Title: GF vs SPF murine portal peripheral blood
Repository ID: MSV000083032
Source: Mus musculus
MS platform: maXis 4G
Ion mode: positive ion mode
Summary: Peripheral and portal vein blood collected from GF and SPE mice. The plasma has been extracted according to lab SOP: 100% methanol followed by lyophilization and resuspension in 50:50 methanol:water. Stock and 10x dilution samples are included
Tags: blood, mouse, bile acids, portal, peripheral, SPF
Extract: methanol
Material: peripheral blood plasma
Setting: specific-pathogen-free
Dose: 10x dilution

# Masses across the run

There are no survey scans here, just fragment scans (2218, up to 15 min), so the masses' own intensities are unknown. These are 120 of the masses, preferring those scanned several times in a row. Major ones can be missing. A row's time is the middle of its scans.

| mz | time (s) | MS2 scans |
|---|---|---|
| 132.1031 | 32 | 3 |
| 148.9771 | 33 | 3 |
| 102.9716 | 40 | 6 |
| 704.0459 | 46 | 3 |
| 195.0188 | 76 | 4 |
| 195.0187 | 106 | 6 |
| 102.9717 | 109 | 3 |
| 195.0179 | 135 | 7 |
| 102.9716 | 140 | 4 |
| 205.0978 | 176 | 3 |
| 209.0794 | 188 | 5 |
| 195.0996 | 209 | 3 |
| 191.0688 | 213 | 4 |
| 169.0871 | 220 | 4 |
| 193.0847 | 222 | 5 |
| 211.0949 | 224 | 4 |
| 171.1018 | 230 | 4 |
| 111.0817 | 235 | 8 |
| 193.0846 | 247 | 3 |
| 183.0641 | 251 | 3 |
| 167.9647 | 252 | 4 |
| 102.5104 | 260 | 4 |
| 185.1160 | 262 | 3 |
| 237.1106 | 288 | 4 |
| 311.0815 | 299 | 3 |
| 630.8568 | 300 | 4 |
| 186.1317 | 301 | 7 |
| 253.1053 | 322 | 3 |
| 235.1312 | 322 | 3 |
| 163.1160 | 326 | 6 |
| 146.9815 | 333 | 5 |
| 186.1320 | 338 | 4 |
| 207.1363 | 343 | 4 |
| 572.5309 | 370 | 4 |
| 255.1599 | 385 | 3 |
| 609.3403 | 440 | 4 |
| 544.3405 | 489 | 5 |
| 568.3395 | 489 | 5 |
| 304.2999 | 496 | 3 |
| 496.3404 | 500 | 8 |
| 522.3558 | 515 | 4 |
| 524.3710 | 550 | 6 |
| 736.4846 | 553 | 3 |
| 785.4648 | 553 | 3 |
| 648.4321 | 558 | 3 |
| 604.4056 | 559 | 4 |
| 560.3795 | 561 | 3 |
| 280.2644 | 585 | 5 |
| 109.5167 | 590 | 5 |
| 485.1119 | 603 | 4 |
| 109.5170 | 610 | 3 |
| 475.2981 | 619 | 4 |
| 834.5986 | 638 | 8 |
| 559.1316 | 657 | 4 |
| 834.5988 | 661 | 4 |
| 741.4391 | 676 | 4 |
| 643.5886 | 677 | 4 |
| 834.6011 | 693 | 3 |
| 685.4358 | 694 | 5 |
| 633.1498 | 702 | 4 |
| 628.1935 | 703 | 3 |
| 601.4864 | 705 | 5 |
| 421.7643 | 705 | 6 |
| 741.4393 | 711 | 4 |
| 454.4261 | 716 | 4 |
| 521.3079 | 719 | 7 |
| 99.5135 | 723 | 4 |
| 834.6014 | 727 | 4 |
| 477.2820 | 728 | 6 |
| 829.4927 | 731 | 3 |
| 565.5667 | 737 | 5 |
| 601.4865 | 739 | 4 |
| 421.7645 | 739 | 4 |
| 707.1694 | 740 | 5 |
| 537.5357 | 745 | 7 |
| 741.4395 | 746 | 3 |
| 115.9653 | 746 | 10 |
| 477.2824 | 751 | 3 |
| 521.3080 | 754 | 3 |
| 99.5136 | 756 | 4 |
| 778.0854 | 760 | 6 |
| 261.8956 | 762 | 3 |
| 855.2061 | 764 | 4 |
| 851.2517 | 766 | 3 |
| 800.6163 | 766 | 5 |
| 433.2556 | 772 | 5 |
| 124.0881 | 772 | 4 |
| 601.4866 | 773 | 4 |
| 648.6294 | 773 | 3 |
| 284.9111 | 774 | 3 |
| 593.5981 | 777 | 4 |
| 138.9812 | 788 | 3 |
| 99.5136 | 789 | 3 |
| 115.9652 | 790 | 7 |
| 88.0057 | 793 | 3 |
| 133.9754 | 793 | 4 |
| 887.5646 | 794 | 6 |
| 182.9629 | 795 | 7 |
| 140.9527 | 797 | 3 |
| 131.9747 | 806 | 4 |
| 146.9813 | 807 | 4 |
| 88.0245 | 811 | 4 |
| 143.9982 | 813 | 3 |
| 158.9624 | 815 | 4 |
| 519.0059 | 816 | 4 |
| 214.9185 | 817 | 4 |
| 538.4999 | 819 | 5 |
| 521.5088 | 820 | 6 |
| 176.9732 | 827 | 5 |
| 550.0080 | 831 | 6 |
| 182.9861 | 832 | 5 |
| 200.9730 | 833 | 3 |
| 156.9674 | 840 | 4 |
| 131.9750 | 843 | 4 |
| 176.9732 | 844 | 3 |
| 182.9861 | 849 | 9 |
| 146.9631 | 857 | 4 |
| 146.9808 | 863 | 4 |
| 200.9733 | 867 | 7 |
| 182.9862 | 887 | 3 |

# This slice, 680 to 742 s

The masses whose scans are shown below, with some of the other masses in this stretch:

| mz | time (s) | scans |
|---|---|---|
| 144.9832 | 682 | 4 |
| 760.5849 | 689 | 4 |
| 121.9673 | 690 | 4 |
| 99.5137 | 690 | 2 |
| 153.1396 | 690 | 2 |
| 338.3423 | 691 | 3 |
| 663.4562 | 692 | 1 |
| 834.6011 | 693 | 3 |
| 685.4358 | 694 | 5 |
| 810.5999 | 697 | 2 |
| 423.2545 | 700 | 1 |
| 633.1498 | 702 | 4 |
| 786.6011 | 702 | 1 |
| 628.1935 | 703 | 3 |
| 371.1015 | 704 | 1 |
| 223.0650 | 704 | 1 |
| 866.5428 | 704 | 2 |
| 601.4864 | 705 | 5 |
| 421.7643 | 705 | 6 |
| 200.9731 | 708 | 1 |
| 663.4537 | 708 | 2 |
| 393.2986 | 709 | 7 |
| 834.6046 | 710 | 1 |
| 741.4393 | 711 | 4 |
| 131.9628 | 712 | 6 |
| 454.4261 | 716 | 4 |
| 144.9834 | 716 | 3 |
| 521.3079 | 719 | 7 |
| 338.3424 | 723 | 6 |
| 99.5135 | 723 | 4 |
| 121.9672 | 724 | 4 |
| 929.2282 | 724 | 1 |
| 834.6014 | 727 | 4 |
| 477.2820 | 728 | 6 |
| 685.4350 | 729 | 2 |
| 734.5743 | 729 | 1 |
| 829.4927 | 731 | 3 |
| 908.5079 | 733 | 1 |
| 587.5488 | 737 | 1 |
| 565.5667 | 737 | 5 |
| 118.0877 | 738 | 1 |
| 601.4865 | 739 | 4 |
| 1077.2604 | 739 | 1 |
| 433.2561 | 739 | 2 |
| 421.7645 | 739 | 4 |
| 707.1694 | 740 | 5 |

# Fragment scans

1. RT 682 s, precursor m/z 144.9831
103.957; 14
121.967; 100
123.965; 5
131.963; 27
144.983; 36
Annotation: Likely chromium adduct ion: CrC2H7NO3+. This scan alone may not settle the call.

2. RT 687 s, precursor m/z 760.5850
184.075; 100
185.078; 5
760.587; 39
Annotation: [M+H]+ of PC 34:1, C42H82NO8P (rule-based lipid annotation).
Assigned peaks:
- 184.075 = C5H15NO4P+
- 760.587 = C42H83NO8P+ (precursor)

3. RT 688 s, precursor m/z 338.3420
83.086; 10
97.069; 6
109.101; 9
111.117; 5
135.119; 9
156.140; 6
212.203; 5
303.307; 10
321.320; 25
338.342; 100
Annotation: Ion formula C22H44NO+; adduct and structure open.

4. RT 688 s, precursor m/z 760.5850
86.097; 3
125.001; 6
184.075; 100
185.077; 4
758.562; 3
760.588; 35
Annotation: [M+H]+ of PC 34:1, C42H82NO8P (rule-based lipid annotation). Only the total of carbons and double bonds is known.
Assigned peaks:
- 125.001 = C2H6O4P+
- 184.075 = C5H15NO4P+
- 760.588 = C42H83NO8P+ (precursor)

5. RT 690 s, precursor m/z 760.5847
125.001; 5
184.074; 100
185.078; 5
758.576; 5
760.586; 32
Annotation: phosphatidylcholine; PC 34:1; C42H82NO8P; [M+H]+.
Assigned peaks:
- 125.001 = C2H6O4P+
- 184.074 = C5H15NO4P+
- 760.586 = C42H83NO8P+ (precursor)

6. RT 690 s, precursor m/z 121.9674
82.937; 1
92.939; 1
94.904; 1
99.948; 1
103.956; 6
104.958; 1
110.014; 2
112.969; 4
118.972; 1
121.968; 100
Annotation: Likely inorganic or metal-containing ion.

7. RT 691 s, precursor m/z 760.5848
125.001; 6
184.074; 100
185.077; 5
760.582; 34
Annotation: phosphatidylcholine; PC 34:1; C42H82NO8P; [M+H]+.
Assigned peaks:
- 125.001 = C2H6O4P+
- 184.074 = C5H15NO4P+
- 760.582 = C42H83NO8P+ (precursor)

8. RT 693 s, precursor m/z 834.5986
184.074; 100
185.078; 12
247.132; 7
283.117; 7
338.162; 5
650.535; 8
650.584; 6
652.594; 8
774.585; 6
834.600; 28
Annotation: C48H85NO8P+; most likely C48H84NO8P as [M+H]+. No structure assigned. Class: Glycerophospholipids.
Assigned peaks:
- 184.074 = C5H15NO4P+
- 650.535 = C46H68NO+
- 652.594 = C40H78NO5+
- 774.585 = C46H81NO6P+ loss of C2H4O2

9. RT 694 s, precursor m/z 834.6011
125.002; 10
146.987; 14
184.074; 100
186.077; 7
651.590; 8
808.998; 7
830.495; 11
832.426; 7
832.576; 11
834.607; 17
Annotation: [M+H]+ of PC 40:6, C48H84NO8P.
Assigned peaks:
- 184.074 = C5H15NO4P+
- 651.590 = C41H80O3P+
- 834.607 = C48H85NO8P+ (precursor)

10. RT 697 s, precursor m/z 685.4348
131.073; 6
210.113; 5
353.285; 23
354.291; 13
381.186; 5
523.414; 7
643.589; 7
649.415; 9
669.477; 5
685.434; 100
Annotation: Losses from the precursor: 2 H2O to 649.415. No confident formula. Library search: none.

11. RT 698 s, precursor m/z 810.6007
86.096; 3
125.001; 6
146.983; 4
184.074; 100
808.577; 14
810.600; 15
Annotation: C46H85NO8P+; most likely C46H84NO8P as [M+H]+. No structure assigned. Class: Glycerophospholipids.
Assigned peaks:
- 125.001 = C2H6O4P+
- 184.074 = C5H15NO4P+
- 810.600 = C46H85NO8P+ (precursor)

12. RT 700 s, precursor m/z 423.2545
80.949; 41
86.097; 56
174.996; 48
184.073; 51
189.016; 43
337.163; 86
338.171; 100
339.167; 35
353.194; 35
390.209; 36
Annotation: No confident formula. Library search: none.

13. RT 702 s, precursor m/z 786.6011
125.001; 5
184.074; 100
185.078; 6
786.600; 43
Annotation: Ion formula C44H85NO8P+; adduct and structure open. Class: Glycerophospholipids.
Assigned peaks:
- 125.001 = C2H6O4P+
- 184.074 = C5H15NO4P+
- 786.600 = C44H85NO8P+ (precursor)

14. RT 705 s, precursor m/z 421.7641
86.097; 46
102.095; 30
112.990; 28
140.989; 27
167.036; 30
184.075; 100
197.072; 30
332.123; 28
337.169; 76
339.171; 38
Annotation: No confident formula. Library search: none.

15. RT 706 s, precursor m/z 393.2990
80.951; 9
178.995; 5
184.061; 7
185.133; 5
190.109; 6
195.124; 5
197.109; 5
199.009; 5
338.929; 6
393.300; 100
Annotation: Ion formula probably C22H42NaO4+. This scan alone may not settle the call.

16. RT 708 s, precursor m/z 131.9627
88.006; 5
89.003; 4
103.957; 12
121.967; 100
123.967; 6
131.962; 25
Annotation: Likely inorganic or metal-containing ion.

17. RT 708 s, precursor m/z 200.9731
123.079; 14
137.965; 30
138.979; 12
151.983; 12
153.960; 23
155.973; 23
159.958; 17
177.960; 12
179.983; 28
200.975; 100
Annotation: Likely inorganic or metal-containing ion.

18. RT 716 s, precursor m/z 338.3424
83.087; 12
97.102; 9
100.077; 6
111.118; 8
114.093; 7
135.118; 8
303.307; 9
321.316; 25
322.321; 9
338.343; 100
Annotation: C22H44NO+; most likely C22H43NO as [M+H]+. No structure assigned. Class: Fatty Acyls.
Assigned peaks:
- 97.102 = C7H13+
- 100.077 = C5H10NO+
- 111.118 = C8H15+
- 135.118 = C10H15+
- 303.307 = C22H39+ loss of H2O + NH3
- 321.316 = C22H41O+ loss of NH3
- 338.343 = C22H44NO+ (precursor)

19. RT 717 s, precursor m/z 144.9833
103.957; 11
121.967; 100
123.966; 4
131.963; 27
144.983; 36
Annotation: Ion formula probably C5H2N2NaS+. The call may need more than this one scan. Some main peaks are unassigned, so the spectrum may be mixed.

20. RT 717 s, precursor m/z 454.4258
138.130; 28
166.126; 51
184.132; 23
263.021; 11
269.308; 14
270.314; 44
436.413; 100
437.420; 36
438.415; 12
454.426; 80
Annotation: Ion formula probably C28H56NO3+.

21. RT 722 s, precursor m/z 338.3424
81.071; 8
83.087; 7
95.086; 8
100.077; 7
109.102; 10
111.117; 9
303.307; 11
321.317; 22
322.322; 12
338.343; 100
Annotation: Tentatively the lipid FA 22:1 amide (C22H43NO, [M+H]+).
Assigned peaks:
- 81.071 = C6H9+
- 83.087 = C6H11+
- 95.086 = C7H11+
- 100.077 = C5H10NO+
- 109.102 = C8H13+
- 111.117 = C8H15+
- 303.307 = C22H39+ loss of H2O + NH3
- 321.317 = C22H41O+ loss of NH3
- 338.343 = C22H44NO+ (precursor)

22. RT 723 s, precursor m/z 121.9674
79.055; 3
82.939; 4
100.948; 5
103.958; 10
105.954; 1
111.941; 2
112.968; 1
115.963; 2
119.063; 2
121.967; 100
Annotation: Likely inorganic or metal-containing ion. This scan alone may not settle the call.

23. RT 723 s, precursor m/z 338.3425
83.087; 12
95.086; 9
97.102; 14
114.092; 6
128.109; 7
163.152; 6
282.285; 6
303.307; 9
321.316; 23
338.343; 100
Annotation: C22H44NO+; most likely C22H43NO as [M+H]+. No structure assigned. Class: Fatty Acyls.
Assigned peaks:
- 83.087 = C6H11+
- 95.086 = C7H11+
- 97.102 = C7H13+
- 114.092 = C6H12NO+
- 303.307 = C22H39+ loss of H2O + NH3
- 321.316 = C22H41O+ loss of NH3
- 338.343 = C22H44NO+ (precursor)

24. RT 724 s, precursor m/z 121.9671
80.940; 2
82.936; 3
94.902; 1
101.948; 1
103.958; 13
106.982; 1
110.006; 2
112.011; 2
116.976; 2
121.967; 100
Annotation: Likely inorganic or metal-containing ion.

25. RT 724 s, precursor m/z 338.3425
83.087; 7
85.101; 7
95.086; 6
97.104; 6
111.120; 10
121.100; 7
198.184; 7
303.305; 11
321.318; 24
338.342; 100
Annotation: Tentatively the lipid FA 22:1 amide (C22H43NO, [M+H]+).
Assigned peaks:
- 83.087 = C6H11+
- 85.101 = C6H13+
- 95.086 = C7H11+
- 303.305 = C22H39+ loss of H2O + NH3
- 321.318 = C22H41O+ loss of NH3
- 338.342 = C22H44NO+ (precursor)

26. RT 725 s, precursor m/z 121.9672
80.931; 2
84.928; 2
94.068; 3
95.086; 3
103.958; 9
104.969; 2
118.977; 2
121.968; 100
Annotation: Likely inorganic or metal-containing ion.

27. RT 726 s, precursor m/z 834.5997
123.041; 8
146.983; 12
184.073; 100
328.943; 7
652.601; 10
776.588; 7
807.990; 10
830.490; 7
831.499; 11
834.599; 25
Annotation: Likely the lipid PC 40:6 (C48H84NO8P, [M+H]+).
Assigned peaks:
- 184.073 = C5H15NO4P+
- 834.599 = C48H85NO8P+ (precursor)

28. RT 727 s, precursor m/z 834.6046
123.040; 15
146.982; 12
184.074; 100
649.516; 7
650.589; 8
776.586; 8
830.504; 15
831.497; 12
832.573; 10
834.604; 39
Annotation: Likely the lipid PC 40:6 (C48H84NO8P, [M+H]+). This scan alone may not settle the call.
Assigned peaks:
- 184.074 = C5H15NO4P+
- 834.604 = C48H85NO8P+ (precursor)

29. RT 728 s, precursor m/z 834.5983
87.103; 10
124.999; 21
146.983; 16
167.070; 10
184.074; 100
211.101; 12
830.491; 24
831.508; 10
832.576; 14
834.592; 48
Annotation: C48H85NO8P+; most likely C48H84NO8P as [M+H]+. No structure assigned. Class: Glycerophospholipids.
Assigned peaks:
- 184.074 = C5H15NO4P+
- 211.101 = C14H13NO+•

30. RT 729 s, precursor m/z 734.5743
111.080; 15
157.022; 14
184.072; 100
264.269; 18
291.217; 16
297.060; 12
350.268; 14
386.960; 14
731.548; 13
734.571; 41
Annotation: No confident formula. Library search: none.

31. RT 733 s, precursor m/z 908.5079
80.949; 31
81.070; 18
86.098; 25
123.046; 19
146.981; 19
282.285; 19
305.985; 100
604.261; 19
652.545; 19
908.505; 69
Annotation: No confident formula. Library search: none.

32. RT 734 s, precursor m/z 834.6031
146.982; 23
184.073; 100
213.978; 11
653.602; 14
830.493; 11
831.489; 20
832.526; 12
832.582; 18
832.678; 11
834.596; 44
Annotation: Ion formula probably C48H85NO8P+.

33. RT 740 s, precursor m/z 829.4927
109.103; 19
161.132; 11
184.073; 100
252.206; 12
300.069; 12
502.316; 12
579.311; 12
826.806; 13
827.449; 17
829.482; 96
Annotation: No confident formula. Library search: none.

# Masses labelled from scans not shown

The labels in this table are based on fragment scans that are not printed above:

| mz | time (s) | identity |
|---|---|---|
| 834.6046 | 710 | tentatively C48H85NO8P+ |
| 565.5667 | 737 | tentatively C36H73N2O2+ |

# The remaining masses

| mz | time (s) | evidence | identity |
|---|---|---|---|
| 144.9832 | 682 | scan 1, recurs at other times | probably a chromium adduct ion (perhaps background, or a peak's tail) |
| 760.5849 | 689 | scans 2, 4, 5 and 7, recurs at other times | PC 34:1, C42H82NO8P [M+H]+ (perhaps background, or a peak's tail) |
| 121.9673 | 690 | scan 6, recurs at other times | probably an inorganic or metal-containing ion (perhaps background, or a peak's tail) |
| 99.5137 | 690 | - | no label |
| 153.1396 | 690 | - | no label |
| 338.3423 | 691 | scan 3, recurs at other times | probably C22H44NO+ (perhaps background, or a peak's tail) |
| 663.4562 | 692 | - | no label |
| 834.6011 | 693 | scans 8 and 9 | PC 40:6, C48H84NO8P [M+H]+ |
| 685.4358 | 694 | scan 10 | no label |
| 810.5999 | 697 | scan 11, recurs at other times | probably C46H84NO8P [M+H]+ (perhaps background, or a peak's tail) |
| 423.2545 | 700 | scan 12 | no label |
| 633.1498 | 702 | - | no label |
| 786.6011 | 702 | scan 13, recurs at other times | C44H85NO8P+ (perhaps background, or a peak's tail) |
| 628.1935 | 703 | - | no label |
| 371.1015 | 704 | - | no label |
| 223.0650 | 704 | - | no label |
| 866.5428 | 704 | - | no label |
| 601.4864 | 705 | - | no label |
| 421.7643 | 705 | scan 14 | no label |
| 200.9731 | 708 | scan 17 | probably an inorganic or metal-containing ion |
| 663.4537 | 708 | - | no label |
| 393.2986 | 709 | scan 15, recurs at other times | tentatively C22H42NaO4+ (perhaps background, or a peak's tail) |
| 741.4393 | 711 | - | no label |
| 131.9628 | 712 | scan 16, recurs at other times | probably an inorganic or metal-containing ion (perhaps background, or a peak's tail) |
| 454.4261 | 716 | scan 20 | tentatively C28H56NO3+ |
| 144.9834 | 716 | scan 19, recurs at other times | tentatively C5H2N2NaS+ (the spectrum may be mixed) (perhaps background, or a peak's tail) |
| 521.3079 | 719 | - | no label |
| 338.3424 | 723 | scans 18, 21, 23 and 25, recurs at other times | tentatively FA 22:1 amide, C22H43NO [M+H]+, usually a lab contaminant (perhaps background, or a peak's tail) |
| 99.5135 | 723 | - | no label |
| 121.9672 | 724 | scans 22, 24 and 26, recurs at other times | probably an inorganic or metal-containing ion (perhaps background, or a peak's tail) |
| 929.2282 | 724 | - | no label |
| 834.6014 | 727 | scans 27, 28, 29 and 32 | likely PC 40:6, C48H84NO8P [M+H]+ |
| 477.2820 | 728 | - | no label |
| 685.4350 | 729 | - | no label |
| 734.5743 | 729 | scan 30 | no label |
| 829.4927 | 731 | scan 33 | no label |
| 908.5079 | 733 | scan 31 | no label |
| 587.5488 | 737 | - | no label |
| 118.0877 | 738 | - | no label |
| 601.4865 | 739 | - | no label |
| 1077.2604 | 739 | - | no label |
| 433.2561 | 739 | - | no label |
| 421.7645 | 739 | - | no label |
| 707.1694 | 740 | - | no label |